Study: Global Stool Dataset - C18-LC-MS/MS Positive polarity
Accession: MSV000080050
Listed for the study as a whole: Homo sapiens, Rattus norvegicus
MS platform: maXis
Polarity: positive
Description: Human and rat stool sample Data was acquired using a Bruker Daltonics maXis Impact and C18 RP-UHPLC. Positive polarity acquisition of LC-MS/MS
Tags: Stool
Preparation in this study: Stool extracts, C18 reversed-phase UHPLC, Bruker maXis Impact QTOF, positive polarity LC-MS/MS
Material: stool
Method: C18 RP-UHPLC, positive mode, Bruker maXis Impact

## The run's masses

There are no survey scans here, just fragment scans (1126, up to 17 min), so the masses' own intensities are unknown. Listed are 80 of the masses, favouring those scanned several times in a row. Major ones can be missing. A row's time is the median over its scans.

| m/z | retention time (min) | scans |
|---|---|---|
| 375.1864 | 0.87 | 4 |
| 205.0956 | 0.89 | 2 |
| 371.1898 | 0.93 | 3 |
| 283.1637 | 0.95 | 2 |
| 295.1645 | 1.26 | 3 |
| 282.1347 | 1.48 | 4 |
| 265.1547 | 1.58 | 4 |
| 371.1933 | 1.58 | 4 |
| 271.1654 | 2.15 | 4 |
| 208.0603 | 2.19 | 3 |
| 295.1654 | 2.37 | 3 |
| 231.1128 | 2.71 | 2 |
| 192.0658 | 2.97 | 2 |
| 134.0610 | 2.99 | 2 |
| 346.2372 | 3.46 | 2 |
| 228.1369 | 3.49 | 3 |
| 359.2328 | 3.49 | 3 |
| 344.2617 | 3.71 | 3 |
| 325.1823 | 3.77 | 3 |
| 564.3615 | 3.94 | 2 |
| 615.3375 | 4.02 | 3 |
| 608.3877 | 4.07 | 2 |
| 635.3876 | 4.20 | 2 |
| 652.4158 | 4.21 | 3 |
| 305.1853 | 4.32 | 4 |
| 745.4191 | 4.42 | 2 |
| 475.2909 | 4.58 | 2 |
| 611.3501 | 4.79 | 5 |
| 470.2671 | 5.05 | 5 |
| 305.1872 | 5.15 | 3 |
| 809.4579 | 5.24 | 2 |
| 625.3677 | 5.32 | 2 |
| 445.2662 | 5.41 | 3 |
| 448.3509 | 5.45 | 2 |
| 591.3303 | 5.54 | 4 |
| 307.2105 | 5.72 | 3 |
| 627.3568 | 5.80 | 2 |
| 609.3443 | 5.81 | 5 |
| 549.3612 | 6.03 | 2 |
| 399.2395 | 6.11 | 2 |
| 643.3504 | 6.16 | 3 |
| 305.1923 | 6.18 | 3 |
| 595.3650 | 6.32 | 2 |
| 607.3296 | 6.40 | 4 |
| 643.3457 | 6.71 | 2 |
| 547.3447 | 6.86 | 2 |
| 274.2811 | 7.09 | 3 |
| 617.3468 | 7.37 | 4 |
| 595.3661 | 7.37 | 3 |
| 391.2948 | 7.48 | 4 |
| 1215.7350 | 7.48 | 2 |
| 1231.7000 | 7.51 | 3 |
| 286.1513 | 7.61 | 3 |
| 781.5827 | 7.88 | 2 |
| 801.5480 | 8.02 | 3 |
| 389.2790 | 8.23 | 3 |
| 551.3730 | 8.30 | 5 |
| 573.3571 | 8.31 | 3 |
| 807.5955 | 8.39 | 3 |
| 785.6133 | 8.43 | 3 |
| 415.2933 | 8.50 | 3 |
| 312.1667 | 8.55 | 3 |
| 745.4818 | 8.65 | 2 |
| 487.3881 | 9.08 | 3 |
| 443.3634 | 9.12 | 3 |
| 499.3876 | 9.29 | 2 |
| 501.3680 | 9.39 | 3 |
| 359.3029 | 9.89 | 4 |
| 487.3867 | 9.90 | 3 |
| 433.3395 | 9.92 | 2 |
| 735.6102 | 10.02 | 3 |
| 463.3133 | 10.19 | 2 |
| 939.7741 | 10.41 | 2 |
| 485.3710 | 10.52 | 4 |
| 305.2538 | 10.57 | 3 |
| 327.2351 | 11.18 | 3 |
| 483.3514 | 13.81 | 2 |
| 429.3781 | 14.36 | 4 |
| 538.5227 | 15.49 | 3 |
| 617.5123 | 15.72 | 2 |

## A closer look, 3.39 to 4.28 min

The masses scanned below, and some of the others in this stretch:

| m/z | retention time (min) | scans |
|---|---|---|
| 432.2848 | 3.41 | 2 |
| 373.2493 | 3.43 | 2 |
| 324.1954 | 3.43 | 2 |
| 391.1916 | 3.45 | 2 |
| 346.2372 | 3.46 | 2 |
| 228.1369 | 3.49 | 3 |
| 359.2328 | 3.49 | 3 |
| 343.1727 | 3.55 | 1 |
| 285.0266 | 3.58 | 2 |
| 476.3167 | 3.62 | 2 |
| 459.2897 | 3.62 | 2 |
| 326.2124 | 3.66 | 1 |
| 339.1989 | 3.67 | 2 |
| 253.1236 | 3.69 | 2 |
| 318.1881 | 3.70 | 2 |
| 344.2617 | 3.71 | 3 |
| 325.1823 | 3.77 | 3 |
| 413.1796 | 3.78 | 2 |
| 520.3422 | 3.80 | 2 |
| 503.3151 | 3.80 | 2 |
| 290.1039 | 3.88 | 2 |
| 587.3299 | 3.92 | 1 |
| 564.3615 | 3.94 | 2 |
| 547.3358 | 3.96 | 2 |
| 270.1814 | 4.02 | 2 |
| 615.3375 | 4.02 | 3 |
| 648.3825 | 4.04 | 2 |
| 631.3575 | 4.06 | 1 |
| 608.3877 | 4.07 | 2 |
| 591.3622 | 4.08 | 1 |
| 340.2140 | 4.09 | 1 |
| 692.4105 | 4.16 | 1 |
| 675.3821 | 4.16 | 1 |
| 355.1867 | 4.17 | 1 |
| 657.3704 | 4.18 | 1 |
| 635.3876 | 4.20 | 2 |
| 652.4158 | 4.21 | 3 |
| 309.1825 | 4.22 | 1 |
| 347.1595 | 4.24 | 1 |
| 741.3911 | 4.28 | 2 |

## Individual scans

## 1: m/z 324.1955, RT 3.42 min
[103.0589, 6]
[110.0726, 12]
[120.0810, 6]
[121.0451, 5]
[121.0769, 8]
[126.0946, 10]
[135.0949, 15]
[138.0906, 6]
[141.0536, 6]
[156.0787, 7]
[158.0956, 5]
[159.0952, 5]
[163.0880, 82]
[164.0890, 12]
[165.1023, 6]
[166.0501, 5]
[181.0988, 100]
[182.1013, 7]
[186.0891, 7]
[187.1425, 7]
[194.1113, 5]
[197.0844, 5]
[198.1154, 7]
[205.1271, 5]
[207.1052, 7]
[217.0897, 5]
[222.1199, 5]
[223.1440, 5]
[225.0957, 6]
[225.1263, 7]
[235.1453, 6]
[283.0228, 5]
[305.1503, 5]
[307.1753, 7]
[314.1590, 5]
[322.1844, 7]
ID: Tentative composition C21H26NO2+. Some main peaks are unassigned, so the spectrum may be mixed.

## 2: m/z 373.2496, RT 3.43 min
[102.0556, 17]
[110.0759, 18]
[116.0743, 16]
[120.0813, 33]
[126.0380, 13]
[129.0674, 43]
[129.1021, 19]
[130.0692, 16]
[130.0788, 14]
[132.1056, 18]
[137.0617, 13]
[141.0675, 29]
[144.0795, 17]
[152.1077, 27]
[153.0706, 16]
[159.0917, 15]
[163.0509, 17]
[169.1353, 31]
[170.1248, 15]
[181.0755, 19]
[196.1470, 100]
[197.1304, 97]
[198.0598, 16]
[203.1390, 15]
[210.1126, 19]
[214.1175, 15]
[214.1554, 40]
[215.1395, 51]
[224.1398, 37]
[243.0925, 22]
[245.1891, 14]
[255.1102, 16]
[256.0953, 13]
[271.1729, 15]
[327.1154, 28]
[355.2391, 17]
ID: Precursor loses H2O to 355.2391. Fragments with one fitting formula: 152.1077 C9H14NO+, 120.0813 C8H10N+, 102.0556 C4H8NO2+. Possible markers: 120.0813 (phenylalanine immonium). Candidate ion formulas, none certain: C22H33N2O3+ 0.27. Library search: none.

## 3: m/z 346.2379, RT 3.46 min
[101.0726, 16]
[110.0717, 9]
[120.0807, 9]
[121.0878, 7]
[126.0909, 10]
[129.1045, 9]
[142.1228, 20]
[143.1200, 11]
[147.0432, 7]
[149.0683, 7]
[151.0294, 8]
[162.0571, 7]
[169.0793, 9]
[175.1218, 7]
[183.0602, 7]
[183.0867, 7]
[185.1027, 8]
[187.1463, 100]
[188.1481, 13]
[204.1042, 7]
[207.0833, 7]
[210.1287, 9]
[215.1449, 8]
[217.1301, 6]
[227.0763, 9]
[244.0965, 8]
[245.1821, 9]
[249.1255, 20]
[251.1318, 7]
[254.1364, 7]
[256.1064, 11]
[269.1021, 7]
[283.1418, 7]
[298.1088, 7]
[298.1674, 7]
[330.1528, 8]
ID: Tentative composition C21H32NO3+. Estimated probability 0.86.
Fragment ions:
- 120.0807 = C8H10N+
- 126.0909 = C7H12NO+
- 142.1228 = C8H16NO+
- 147.0432 = C9H7O2+
- 187.1463 = C14H19+

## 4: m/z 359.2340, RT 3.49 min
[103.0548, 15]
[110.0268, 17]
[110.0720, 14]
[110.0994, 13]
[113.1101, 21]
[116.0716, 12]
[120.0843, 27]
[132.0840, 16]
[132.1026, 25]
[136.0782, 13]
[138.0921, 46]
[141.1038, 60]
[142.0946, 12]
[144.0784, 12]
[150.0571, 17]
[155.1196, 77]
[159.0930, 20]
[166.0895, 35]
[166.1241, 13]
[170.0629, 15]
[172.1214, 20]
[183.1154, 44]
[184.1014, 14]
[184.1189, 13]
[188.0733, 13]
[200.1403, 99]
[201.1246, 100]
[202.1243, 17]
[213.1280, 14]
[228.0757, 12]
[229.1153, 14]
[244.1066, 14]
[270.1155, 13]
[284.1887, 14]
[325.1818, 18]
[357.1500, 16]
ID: Fragments with one fitting formula: 138.0921 C8H12NO+, 132.1026 C6H14NO2+, 116.0716 C5H10NO2+, 103.0548 C8H7+. No formula scored well. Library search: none.

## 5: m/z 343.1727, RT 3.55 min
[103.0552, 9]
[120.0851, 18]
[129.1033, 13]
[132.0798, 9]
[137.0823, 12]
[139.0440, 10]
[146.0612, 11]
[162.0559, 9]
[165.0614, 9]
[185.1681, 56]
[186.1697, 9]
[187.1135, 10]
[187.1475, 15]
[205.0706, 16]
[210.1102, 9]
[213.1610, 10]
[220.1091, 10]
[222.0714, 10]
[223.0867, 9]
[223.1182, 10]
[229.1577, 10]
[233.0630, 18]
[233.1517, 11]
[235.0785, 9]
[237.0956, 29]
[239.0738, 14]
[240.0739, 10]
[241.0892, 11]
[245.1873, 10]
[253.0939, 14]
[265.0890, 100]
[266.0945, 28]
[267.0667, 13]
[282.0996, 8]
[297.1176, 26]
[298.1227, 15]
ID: Fragments with one fitting formula: 129.1033 C6H13N2O+, 103.0552 C8H7+. No formula scored well. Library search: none.

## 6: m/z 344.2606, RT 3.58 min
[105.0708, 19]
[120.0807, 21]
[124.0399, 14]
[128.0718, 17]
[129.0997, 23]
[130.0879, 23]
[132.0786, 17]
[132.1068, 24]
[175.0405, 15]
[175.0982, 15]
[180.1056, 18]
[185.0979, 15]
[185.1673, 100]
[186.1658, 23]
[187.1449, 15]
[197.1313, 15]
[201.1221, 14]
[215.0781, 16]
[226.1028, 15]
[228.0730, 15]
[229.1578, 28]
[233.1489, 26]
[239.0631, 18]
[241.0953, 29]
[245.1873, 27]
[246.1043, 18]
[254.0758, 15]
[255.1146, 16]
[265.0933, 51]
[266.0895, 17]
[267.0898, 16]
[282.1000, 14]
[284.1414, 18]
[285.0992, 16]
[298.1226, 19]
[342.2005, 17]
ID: Fragments with one fitting formula: 124.0399 C6H6NO2+, 120.0807 C8H10N+, 105.0708 C8H9+. Possible markers: 120.0807 (phenylalanine immonium). No formula scored well. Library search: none.

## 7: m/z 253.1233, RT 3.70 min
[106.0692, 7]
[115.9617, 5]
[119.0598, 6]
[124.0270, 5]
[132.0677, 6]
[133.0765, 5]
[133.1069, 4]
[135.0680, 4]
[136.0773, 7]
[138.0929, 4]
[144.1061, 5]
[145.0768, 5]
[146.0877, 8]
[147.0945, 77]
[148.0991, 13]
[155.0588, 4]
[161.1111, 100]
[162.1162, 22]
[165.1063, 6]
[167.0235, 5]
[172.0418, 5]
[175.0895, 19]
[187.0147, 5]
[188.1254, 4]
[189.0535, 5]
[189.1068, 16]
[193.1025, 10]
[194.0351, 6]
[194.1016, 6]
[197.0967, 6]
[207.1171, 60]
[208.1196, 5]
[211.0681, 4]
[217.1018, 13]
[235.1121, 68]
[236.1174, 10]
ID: Precursor loses H2O to 235.1121, 2 H2O to 217.1018, CH2O2 to 207.1171, CH2O2 + H2O to 189.1068. No formula scored well. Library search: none.

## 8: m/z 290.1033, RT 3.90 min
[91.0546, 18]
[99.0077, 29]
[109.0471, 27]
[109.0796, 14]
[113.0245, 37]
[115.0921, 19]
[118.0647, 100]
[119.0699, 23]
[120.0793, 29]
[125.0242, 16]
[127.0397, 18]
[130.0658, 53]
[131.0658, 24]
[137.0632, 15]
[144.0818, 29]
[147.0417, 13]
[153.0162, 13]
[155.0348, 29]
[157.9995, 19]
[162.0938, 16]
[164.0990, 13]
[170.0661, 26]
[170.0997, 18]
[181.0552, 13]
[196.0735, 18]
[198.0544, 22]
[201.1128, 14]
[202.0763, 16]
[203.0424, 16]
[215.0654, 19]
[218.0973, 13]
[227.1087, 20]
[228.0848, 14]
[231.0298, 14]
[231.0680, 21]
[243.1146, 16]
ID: Precursor loses C3H9N to 231.0298. Fragments with one fitting formula: 130.0658 C9H8N+, 125.0242 C6H5O3+, 118.0647 C8H8N+, 99.0077 C4H3O3+, 91.0546 C7H7+. Possible markers: 130.0658 (indole methylene), 91.0546 (benzyl or tropylium). No formula scored well. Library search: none.

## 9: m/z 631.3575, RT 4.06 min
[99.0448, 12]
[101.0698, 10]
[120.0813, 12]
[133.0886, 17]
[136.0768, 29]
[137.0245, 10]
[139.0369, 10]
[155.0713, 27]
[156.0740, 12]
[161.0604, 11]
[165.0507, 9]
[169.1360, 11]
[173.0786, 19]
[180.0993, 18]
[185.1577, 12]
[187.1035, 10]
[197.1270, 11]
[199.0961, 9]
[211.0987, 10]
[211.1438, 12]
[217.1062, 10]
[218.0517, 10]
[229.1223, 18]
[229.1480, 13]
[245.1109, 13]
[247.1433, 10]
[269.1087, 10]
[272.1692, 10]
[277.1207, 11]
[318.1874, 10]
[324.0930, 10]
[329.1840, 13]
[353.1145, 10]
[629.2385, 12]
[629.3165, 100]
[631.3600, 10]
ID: Fragments with one fitting formula: 120.0813 C8H10N+, 101.0698 C4H9N2O+, 99.0448 C5H7O2+. No formula scored well. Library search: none.

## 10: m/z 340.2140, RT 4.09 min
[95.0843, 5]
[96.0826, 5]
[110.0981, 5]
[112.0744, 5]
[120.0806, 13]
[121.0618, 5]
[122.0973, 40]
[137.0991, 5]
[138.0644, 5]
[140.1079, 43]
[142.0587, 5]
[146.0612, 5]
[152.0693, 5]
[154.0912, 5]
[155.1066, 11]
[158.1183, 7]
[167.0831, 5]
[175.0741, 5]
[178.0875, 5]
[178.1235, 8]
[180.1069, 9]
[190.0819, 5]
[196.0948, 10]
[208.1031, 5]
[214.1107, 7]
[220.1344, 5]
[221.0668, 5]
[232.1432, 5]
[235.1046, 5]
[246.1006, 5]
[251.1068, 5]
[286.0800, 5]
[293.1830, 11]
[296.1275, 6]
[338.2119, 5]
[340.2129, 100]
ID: Fragments with one fitting formula: 158.1183 C8H16NO2+, 140.1079 C8H14NO+, 122.0973 C8H12N+, 120.0806 C8H10N+. Possible markers: 120.0806 (phenylalanine immonium). No formula scored well. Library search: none.

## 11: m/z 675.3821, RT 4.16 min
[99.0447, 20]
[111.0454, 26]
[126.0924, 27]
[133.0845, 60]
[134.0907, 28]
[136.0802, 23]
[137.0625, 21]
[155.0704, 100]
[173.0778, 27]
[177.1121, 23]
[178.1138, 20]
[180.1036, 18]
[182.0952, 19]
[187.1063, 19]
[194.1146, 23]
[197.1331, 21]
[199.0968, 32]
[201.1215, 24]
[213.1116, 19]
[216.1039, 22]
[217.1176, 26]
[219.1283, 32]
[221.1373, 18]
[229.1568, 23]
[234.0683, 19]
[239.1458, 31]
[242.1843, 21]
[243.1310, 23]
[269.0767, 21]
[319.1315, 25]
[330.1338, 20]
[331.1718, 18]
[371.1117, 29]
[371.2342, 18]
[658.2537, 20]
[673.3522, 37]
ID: Tentative composition C30H59O16+. This scan alone may not settle the call.

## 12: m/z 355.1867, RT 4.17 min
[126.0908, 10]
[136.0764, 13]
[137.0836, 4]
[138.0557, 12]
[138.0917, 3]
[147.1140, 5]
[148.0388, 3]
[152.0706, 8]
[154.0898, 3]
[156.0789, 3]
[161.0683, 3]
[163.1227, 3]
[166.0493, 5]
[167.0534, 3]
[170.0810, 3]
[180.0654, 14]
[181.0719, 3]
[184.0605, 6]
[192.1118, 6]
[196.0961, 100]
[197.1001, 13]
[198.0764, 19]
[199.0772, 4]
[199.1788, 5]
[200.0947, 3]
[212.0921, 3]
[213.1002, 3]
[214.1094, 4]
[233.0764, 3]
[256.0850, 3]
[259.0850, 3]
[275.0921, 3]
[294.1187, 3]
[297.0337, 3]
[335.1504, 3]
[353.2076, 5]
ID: Fragments with one fitting formula: 138.0557 C7H8NO2+, 136.0764 C8H10NO+. No formula scored well. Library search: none.

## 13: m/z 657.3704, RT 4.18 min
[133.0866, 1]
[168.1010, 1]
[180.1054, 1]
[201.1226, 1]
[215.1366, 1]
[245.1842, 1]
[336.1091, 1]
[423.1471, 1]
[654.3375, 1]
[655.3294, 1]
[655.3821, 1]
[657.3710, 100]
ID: Tentative composition C28H58NaO15+. This ion alone may not settle the call.

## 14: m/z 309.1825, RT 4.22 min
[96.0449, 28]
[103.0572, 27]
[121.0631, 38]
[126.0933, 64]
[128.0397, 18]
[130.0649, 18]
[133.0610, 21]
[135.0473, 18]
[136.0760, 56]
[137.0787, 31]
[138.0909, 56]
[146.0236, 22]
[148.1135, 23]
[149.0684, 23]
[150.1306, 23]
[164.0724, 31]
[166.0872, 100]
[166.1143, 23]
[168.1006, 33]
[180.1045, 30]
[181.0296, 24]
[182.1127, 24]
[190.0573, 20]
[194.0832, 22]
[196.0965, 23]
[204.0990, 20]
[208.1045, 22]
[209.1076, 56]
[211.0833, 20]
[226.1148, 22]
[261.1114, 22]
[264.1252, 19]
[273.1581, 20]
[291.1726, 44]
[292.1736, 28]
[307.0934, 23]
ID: Tentative composition C16H25N2O4+. This scan alone may not settle the call.

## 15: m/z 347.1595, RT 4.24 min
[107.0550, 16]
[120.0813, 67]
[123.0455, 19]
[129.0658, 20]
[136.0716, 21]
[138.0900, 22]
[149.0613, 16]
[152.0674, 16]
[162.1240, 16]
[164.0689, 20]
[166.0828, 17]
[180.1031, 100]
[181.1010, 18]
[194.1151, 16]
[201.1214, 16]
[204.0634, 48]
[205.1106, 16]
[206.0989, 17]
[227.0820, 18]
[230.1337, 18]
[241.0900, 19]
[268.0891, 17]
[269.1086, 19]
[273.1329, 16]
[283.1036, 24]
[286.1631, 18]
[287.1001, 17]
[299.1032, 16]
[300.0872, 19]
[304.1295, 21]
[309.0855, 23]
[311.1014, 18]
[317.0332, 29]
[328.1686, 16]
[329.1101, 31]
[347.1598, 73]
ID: Fragments with one fitting formula: 120.0813 C8H10N+. Possible markers: 120.0813 (phenylalanine immonium). No formula scored well. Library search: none.

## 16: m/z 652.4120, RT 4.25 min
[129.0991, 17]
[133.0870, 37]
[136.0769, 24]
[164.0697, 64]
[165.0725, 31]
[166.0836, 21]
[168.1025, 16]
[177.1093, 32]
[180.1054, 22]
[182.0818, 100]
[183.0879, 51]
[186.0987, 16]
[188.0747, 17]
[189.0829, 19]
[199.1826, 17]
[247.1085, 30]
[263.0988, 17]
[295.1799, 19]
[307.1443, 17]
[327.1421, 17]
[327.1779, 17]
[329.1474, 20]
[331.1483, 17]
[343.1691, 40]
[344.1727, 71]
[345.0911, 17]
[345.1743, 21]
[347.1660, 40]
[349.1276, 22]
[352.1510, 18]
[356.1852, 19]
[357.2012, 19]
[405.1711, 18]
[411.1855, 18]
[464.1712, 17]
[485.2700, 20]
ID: The ion is C28H62NO15+. This scan alone may not settle the call.

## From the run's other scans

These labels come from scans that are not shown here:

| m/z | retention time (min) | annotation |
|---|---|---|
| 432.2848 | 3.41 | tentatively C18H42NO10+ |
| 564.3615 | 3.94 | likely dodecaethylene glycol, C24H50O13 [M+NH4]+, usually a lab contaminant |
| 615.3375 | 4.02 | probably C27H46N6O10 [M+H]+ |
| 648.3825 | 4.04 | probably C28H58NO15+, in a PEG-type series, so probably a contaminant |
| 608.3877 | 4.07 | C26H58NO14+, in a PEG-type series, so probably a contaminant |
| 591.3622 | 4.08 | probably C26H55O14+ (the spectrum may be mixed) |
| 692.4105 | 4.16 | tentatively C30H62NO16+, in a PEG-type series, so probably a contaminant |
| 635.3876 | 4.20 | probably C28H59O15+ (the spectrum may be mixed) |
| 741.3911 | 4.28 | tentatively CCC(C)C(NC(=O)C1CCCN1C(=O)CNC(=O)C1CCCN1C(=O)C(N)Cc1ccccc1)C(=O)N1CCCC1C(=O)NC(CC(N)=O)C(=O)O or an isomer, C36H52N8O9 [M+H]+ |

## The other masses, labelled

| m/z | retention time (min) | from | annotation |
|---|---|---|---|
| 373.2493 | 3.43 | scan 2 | no label |
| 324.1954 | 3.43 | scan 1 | tentatively C21H26NO2+ (the spectrum may be mixed) |
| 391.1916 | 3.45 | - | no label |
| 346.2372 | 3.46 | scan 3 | tentatively C21H32NO3+ |
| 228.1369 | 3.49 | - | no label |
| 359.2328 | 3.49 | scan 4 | no label |
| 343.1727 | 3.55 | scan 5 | no label |
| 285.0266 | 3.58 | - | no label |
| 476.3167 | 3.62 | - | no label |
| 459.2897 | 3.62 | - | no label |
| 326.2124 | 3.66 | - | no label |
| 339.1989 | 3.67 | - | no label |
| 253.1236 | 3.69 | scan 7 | no label |
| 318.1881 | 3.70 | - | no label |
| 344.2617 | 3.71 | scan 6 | no label |
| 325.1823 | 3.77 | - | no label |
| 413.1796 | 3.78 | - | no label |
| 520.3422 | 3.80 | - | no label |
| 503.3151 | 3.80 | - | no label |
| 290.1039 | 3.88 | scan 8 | no label |
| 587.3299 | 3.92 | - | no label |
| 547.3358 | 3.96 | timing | probably [M+H]+ of the molecule that gives 564.3615 (likely dodecaethylene glycol), usually a lab contaminant |
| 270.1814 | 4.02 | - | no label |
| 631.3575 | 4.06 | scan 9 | no label |
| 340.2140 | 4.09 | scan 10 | no label |
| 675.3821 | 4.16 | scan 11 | tentatively C30H59O16+ |
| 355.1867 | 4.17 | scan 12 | no label |
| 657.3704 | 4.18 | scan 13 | tentatively C28H58NaO15+ |
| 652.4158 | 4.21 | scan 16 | probably C28H62NO15+, in a PEG-type series, so probably a contaminant |
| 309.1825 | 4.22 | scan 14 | tentatively C16H25N2O4+ |
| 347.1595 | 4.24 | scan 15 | no label |

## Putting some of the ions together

- At 3.94 min, 2 masses probably come from one molecule, likely dodecaethylene glycol (C24H50O13), usually a lab contaminant: 564.3615 [M+NH4]+ and 547.3358 [M+H]+.